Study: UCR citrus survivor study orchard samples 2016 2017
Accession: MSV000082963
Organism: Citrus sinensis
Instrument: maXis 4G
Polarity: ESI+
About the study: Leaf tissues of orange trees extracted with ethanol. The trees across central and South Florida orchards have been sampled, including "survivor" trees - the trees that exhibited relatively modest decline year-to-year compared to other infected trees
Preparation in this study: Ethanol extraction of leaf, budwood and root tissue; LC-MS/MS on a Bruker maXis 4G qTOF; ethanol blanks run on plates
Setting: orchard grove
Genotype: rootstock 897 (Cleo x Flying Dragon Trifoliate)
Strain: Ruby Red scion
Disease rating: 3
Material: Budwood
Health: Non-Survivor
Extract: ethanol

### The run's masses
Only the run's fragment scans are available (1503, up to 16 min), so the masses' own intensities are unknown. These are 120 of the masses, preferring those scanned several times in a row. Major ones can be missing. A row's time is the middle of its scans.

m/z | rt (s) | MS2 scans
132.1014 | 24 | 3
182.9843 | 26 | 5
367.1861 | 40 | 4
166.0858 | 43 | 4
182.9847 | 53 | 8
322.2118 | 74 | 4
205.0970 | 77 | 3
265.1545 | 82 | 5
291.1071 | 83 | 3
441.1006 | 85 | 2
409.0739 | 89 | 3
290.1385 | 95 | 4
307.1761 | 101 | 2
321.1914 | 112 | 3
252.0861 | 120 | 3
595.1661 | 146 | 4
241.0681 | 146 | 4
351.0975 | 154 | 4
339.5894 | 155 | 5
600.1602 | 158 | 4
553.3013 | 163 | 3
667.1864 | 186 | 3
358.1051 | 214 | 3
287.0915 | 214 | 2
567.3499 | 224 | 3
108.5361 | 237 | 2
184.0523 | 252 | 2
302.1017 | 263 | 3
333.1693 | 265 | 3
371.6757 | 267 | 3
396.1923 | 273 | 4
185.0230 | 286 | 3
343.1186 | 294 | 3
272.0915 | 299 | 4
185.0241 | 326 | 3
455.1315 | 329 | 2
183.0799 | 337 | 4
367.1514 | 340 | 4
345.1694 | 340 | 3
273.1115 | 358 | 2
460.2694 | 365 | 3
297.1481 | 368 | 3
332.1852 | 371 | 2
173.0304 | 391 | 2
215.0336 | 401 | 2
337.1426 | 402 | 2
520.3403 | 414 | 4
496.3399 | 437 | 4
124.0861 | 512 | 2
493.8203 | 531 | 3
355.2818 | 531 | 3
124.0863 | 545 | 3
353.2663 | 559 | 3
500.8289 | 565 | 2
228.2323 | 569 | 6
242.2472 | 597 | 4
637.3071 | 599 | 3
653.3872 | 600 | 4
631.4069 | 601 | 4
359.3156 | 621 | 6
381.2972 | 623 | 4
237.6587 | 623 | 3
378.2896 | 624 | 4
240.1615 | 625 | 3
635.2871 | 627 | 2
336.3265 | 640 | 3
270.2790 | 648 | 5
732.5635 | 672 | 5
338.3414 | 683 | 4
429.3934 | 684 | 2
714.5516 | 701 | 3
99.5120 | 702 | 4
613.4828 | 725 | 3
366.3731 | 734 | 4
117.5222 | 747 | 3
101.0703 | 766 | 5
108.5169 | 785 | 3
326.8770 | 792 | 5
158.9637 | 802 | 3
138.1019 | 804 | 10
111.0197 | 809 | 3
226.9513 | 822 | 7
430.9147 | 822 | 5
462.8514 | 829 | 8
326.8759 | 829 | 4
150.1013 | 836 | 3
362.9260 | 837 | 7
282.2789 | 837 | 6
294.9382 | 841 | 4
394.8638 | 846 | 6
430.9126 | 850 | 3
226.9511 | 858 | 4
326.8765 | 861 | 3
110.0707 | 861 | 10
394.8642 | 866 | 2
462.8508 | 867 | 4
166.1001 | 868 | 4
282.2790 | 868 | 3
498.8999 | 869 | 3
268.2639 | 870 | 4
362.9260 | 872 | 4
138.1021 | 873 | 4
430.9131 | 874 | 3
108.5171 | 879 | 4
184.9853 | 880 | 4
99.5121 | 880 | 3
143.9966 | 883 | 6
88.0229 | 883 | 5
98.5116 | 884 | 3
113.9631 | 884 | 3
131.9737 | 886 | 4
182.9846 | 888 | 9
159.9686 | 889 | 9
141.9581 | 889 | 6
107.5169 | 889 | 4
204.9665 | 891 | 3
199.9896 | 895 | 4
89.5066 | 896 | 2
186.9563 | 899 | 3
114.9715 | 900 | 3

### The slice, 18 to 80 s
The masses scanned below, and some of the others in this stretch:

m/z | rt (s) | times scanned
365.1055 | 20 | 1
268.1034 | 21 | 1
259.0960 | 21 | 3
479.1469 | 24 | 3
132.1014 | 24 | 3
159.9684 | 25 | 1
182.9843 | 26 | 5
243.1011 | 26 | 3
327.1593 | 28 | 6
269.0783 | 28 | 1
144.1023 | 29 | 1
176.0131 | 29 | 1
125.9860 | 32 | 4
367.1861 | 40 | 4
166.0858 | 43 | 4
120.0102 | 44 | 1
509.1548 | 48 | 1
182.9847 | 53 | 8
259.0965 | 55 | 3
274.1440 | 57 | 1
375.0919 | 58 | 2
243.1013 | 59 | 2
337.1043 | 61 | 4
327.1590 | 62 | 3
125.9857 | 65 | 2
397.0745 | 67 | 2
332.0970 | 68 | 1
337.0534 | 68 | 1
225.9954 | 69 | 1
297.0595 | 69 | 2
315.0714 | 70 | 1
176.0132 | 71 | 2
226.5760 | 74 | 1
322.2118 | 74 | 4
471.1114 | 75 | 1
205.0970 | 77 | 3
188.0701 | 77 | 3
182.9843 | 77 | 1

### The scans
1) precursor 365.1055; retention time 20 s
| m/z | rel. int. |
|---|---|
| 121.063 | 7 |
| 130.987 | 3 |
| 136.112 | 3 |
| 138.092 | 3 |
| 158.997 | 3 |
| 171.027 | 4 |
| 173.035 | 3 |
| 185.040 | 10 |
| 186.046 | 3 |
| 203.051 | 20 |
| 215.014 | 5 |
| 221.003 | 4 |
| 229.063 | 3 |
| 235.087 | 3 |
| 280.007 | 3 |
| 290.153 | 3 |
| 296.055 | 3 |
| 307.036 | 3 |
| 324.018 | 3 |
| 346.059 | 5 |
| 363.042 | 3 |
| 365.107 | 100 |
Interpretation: Ion formula C12H22NaO11+; adduct and structure open. This scan alone may not settle the call.

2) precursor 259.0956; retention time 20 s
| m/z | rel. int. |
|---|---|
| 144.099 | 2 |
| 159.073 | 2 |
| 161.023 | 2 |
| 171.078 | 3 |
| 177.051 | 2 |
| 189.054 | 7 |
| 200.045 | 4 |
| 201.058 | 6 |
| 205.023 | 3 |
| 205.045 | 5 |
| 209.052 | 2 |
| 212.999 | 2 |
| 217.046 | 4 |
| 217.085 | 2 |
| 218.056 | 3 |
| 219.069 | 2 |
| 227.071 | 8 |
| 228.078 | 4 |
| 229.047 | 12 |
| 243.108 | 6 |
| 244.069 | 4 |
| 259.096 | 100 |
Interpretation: Ion formula C15H15O4+; adduct and structure open.

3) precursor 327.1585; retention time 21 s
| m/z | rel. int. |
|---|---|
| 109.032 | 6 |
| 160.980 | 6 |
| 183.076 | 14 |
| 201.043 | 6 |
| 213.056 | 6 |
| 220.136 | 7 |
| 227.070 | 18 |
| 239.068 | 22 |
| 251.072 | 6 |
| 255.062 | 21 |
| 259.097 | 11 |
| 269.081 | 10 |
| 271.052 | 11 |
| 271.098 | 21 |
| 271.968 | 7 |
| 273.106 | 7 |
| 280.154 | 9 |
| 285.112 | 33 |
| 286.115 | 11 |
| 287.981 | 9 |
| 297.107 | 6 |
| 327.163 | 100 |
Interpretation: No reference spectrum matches. No formula scored well. Losses from the precursor: C3H6 to 285.112, C5H8 to 259.097.

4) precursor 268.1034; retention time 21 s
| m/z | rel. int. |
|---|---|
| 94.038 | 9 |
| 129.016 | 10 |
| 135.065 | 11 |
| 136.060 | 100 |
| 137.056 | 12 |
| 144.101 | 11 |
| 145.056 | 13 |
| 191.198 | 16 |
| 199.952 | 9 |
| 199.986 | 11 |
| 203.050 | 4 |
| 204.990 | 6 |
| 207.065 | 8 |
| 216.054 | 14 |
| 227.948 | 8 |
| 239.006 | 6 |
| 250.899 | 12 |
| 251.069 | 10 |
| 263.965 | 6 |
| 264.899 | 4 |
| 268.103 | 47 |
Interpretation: C10H14N5O4+; most likely C10H13N5O4 as [M+H]+. No structure assigned. Confidence 0.79. Likely class: Purine nucleosides.
Candidates for C10H13N5O4 [M+H]+, with the chance of each: Adenosine, Nc1ncnc2c1ncn2C1OC(CO)C(O)C1O (0.24); other (0.76)
Peak assignments: 136.060 C4H10NO4+; 137.056 C3H9N2O4+; 144.101 C7H14NO2+; 268.103 C10H14N5O4+ precursor

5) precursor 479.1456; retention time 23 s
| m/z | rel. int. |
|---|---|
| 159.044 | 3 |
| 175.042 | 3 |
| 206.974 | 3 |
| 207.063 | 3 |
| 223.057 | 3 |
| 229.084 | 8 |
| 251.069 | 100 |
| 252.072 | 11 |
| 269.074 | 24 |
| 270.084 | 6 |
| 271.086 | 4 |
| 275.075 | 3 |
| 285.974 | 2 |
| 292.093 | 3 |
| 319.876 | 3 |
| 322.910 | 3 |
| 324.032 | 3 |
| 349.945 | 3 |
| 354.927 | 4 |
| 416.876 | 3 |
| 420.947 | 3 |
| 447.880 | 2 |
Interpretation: Best ion formula, uncertain: C28H24NaO6+. This scan alone may not settle the call. Confidence 0.89.

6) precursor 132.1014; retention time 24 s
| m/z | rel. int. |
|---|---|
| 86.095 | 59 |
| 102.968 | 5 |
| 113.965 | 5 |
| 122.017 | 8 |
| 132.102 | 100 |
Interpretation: [M+H]+ of C6H13NO2; a weak lead is Leucine, CC(C)CC(N)C(=O)O or something close to it. Confidence 0.60. Likely class: Carboxylic acids and derivatives.
Peak assignments: 86.095 C5H12N+; 132.102 C6H14NO2+ precursor

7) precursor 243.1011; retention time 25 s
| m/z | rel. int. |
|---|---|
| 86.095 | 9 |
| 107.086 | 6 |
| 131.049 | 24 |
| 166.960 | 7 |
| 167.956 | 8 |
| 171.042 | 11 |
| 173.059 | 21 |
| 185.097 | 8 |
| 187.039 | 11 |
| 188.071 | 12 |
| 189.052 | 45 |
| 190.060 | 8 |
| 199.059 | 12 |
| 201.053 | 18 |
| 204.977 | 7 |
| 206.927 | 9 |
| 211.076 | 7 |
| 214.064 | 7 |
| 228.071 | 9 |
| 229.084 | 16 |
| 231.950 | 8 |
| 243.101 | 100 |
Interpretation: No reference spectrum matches. No formula scored well. Losses from the precursor: CH4O to 211.076, C3H6 to 201.053, C4H8 to 187.039. By mass alone: 107.086 C8H11+, 86.095 C5H12N+. Commonly read as 86.095 (leucine or isoleucine immonium), though other structures fit.

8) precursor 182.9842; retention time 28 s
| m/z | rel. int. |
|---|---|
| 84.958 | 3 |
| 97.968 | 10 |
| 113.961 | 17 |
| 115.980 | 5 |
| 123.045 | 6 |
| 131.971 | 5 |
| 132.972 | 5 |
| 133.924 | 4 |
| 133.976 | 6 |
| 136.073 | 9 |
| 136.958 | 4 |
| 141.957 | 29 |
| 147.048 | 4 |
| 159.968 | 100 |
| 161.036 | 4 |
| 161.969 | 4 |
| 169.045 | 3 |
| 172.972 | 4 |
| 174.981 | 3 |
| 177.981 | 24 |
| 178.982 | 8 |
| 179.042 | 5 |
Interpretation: Reads as inorganic or metal-containing ion. Confidence 0.80.

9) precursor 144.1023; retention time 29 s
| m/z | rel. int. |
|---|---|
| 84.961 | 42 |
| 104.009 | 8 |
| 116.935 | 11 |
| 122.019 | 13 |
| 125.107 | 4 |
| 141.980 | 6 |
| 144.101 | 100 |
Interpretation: Best ion formula, uncertain: C7H14NO2+.

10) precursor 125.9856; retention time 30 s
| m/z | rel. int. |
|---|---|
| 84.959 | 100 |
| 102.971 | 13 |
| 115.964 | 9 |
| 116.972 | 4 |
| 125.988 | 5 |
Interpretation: Reads as calcium adduct ion (CaC3H4NO2+). Confidence 0.65.

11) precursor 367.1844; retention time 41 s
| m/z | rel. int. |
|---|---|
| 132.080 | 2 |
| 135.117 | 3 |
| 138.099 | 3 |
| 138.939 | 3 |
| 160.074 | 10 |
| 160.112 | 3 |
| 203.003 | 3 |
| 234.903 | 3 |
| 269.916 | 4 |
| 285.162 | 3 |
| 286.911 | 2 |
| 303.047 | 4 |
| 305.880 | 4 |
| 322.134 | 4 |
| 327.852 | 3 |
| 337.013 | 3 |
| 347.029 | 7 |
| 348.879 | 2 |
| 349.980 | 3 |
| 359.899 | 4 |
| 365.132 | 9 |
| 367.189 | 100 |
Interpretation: Ion formula C18H27N2O6+; adduct and structure open. This scan alone may not settle the call.

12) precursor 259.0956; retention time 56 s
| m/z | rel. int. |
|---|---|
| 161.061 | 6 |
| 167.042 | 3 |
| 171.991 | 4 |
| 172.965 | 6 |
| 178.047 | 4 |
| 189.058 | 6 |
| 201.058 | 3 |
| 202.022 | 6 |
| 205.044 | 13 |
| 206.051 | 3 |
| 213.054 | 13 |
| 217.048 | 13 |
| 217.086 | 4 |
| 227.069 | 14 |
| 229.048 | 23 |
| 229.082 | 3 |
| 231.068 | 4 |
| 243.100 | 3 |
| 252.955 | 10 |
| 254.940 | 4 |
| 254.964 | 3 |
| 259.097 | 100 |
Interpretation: C15H15O4+; most likely C15H14O4 as [M+H]+. No structure assigned.

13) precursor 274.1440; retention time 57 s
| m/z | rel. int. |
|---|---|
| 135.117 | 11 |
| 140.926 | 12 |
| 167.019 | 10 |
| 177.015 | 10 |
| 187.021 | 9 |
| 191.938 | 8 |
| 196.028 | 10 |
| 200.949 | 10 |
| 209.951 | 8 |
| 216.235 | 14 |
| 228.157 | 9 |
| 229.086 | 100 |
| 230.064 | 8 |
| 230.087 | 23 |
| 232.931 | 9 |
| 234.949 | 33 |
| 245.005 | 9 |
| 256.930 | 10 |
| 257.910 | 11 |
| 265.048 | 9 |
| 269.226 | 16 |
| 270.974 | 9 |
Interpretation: Best ion formula, uncertain: C16H20NO3+. Some main peaks are unassigned, so the spectrum may be mixed.

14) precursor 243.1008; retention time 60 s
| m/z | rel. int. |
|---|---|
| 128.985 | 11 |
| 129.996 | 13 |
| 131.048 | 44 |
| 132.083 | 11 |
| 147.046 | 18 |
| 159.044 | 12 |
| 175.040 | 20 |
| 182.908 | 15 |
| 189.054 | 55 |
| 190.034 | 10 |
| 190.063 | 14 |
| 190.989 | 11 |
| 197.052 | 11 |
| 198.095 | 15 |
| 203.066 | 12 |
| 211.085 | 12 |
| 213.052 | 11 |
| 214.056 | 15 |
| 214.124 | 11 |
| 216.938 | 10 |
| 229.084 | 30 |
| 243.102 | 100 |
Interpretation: Ion formula C15H15O3+; adduct and structure open.

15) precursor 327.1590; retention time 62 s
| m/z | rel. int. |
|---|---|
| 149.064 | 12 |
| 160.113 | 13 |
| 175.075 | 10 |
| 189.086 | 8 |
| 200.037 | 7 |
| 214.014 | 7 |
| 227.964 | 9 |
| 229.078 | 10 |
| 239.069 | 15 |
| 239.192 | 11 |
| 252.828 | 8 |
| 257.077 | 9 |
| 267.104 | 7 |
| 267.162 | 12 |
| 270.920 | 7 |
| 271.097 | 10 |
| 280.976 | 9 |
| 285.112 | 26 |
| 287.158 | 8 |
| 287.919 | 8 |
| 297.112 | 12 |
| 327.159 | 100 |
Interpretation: Ion formula C20H23O4+; adduct and structure open.

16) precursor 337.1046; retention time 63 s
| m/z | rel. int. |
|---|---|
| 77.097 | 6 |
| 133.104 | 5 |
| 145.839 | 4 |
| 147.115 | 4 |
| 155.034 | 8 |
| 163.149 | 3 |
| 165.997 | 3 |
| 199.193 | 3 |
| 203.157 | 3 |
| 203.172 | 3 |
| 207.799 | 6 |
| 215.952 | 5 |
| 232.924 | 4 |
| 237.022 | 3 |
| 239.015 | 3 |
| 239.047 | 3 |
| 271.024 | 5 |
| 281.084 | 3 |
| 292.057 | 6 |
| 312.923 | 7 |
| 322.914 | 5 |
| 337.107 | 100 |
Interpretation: Best ion formula, uncertain: C18H18NaO5+. This scan alone may not settle the call.

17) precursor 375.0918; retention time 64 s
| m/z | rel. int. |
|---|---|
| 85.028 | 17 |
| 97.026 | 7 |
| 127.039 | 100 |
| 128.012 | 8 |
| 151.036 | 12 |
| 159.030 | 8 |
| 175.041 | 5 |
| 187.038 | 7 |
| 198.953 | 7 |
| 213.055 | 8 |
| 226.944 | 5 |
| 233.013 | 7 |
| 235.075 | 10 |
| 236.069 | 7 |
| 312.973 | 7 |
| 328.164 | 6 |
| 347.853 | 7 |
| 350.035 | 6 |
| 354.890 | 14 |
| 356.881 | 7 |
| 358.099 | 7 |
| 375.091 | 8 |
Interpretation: C15H19O11+; most likely C15H18O11 as [M+H]+. No structure assigned. Confidence 0.72.
Peak assignments: 85.028 C4H5O2+; 127.039 C6H7O3+; 187.038 C11H7O3+; 213.055 C13H9O3+; 375.091 C15H19O11+ precursor

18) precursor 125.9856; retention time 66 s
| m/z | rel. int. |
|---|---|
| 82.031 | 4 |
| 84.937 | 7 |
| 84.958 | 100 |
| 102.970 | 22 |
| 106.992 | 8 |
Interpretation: Reads as calcium adduct ion (CaC3H4NO2+). This scan alone may not settle the call. Confidence 0.84.

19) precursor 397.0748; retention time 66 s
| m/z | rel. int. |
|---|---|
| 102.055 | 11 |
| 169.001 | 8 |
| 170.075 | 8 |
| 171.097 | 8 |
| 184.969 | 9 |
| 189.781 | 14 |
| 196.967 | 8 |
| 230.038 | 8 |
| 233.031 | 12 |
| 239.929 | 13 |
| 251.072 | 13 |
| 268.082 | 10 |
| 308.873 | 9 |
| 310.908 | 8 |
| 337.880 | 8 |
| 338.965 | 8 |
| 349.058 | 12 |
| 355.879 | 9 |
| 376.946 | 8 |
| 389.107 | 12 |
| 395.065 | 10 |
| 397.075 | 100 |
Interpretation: Best ion formula, uncertain: C15H18NaO11+. This ion alone may not settle the call.

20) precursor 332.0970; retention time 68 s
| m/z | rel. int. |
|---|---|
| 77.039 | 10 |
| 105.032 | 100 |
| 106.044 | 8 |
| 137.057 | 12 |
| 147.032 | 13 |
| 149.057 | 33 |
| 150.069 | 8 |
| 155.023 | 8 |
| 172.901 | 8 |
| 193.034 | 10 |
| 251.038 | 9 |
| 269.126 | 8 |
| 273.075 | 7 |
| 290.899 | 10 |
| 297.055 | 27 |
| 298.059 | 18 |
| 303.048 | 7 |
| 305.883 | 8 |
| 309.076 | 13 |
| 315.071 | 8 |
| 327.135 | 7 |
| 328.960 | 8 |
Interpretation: C13H18NO9+; most likely C13H14O9 as [M+NH4]+. No structure assigned. This scan alone may not settle the call. Confidence 0.93.
Candidates for C13H14O9 [M+NH4]+, with the chance of each: 2-benzoyloxy-3,4,5-trihydroxyhexanedioic acid, O=C(OC(C(=O)O)C(O)C(O)C(O)C(=O)O)c1ccccc1 (0.45); O=C(OC(C(O)C(=O)O)C(O)C(O)C(=O)O)c1ccccc1 (in silico) (0.04); other (0.51)
Peak assignments: 77.039 C6H5+; 105.032 C7H5O+; 193.034 C6H9O7+; 251.038 C8H11O9+; 315.071 C13H15O9+

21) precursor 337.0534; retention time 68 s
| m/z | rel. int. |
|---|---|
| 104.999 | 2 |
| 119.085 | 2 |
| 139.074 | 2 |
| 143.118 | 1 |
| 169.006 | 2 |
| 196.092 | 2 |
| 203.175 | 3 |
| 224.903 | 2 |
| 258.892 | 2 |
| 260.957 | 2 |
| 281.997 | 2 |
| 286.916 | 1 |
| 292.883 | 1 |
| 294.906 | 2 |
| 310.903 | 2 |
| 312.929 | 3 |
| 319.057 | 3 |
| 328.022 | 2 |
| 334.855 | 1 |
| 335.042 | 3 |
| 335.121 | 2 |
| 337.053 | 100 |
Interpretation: Comes out with scan 20, and together they fit one molecule, C13H14O9, as [M+NH4]+ there and [M+Na]+ here. Going by this scan only: Best ion formula, uncertain: C14H10N4NaO5+. This ion alone may not settle the call.

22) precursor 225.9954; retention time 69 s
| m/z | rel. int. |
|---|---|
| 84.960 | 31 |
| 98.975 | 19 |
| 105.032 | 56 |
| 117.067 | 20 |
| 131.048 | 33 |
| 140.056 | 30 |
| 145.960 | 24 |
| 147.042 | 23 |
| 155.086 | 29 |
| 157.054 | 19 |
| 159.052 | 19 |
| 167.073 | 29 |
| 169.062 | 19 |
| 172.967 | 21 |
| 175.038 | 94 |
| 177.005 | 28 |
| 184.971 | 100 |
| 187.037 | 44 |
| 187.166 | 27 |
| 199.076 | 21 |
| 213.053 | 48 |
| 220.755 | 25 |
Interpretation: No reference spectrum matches. No formula scored well.

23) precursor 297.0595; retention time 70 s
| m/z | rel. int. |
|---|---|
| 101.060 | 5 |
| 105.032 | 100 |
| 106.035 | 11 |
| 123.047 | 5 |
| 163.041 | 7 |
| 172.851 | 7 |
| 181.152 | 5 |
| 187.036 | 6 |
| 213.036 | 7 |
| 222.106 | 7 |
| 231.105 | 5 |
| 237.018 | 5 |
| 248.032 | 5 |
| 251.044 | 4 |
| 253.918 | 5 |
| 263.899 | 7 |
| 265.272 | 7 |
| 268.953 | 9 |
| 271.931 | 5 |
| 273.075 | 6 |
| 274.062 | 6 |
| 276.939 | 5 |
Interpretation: Appears at about the same time as scan 20, and the two masses fit one molecule, C13H14O9, as [M+NH4]+ there and [M+H-H2O]+ here. So this ion is probably C13H13O8+.
Peak assignments: 101.060 C5H9O2+; 105.032 C7H5O+

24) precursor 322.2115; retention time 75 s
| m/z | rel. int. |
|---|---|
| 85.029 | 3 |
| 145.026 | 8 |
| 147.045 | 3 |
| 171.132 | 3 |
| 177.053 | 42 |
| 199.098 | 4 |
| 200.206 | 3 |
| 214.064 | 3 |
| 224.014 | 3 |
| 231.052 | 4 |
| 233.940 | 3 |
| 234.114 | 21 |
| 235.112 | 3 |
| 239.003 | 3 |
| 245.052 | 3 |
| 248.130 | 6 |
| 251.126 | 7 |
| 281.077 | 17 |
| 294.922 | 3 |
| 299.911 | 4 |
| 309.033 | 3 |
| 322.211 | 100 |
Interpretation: C17H28N3O3+; most likely C17H27N3O3 as [M+H]+. No structure assigned. Confidence 0.90.
Candidates for C17H27N3O3 [M+H]+, with the chance of each: COc1cc(C=CC(=O)NCCCCNCCCN)ccc1O (0.16); COc1cc(C=CC(=O)NCCCNCCCCN)ccc1O (in silico) (0.11); COc1ccc(C=CC(=O)NCCCNCCCCN)cc1O (in silico) (0.04); other (0.69)
Peak assignments: 85.029 C4H5O2+; 147.045 C9H7O2+; 177.053 C10H9O3+; 234.114 C13H16NO3+; 322.211 C17H28N3O3+ precursor

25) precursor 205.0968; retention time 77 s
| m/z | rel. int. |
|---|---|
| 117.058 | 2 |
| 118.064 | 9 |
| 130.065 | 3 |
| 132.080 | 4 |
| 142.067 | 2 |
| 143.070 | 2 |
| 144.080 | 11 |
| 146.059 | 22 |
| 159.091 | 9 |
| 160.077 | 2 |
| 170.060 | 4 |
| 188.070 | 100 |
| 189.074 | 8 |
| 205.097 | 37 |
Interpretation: Putatively Tryptophan (C11H12N2O2, [M+H]+): NC(Cc1c[nH]c2ccccc12)C(=O)O The isomer O=C(O)CNCc1c[nH]c2ccccc12 fits about as well. Class: Organoheterocyclic compounds > Indoles and derivatives.
Peak assignments: 118.064 C8H8N+; 132.080 C9H10N+; 144.080 C10H10N+; 146.059 C9H8NO+; 159.091 C10H11N2+; 170.060 C11H8NO+; 188.070 C11H10NO2+; 205.097 C11H13N2O2+ precursor

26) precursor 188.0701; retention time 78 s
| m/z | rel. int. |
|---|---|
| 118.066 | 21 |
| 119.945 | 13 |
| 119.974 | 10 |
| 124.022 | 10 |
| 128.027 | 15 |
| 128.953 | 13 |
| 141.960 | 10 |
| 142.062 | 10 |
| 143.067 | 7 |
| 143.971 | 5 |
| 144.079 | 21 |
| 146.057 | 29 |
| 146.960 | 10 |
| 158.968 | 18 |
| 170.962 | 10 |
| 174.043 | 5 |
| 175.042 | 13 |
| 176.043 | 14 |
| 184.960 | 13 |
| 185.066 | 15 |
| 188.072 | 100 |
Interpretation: Appears at about the same time as scan 25, and the two masses fit one molecule, C11H12N2O2, as [M+H]+ there and [M+H-NH3]+ here. The ion is then C11H10NO2+.

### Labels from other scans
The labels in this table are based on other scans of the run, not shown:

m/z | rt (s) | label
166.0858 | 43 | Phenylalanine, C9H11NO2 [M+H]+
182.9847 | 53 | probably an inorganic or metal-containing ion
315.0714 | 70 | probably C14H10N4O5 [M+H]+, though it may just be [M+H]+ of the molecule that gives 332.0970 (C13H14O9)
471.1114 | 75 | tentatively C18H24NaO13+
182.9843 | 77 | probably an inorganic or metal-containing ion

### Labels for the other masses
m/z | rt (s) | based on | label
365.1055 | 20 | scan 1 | probably C12H22NaO11+
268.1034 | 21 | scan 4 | probably C10H13N5O4 [M+H]+
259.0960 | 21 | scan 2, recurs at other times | probably C15H15O4+ (perhaps background, or a peak's tail)
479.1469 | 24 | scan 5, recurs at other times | tentatively C28H24NaO6+ (perhaps background, or a peak's tail)
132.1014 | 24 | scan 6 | tentatively Leucine or an isomer, C6H13NO2 [M+H]+
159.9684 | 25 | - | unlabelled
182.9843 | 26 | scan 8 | probably an inorganic or metal-containing ion
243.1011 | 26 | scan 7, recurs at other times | unlabelled (perhaps background, or a peak's tail)
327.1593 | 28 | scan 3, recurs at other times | unlabelled (perhaps background, or a peak's tail)
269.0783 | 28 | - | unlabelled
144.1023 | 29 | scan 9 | tentatively C7H14NO2+
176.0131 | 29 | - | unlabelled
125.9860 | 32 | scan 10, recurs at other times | probably a calcium adduct ion (perhaps background, or a peak's tail)
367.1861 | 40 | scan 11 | probably C18H27N2O6+
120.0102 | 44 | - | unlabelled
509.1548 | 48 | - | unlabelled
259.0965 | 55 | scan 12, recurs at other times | probably C15H14O4 [M+H]+ (perhaps background, or a peak's tail)
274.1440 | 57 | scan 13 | tentatively C16H20NO3+ (the spectrum may be mixed)
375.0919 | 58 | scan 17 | probably C15H18O11 [M+H]+
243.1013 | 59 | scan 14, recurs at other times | probably C15H15O3+ (perhaps background, or a peak's tail)
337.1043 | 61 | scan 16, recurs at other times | tentatively C18H18NaO5+ (perhaps background, or a peak's tail)
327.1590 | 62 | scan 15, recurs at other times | probably C20H23O4+ (perhaps background, or a peak's tail)
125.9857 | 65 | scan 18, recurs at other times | probably a calcium adduct ion (perhaps background, or a peak's tail)
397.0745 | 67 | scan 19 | tentatively C15H18NaO11+
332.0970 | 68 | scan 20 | probably C13H14O9 [M+NH4]+
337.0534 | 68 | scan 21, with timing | tentatively C14H10N4NaO5+, though it may just be [M+Na]+ of the molecule that gives 332.0970 (C13H14O9)
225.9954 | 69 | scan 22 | unlabelled
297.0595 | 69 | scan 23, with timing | probably [M+H-H2O]+ of the molecule that gives 332.0970 (C13H14O9)
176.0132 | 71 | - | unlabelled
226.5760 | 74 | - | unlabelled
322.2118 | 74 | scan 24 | probably C17H27N3O3 [M+H]+
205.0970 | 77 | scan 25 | putatively Tryptophan or an isomer, C11H12N2O2 [M+H]+
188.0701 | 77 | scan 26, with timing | probably [M+H-NH3]+ of the molecule that gives 205.0970 (putatively Tryptophan or an isomer)

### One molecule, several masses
- At 68 s, 2 masses probably come from one molecule, C13H14O9: 332.0970 [M+NH4]+ and 297.0595 [M+H-H2O]+.
- At 77 s, 2 masses probably come from one molecule, putatively Tryptophan or an isomer (C11H12N2O2): 205.0970 [M+H]+ and 188.0701 [M+H-NH3]+.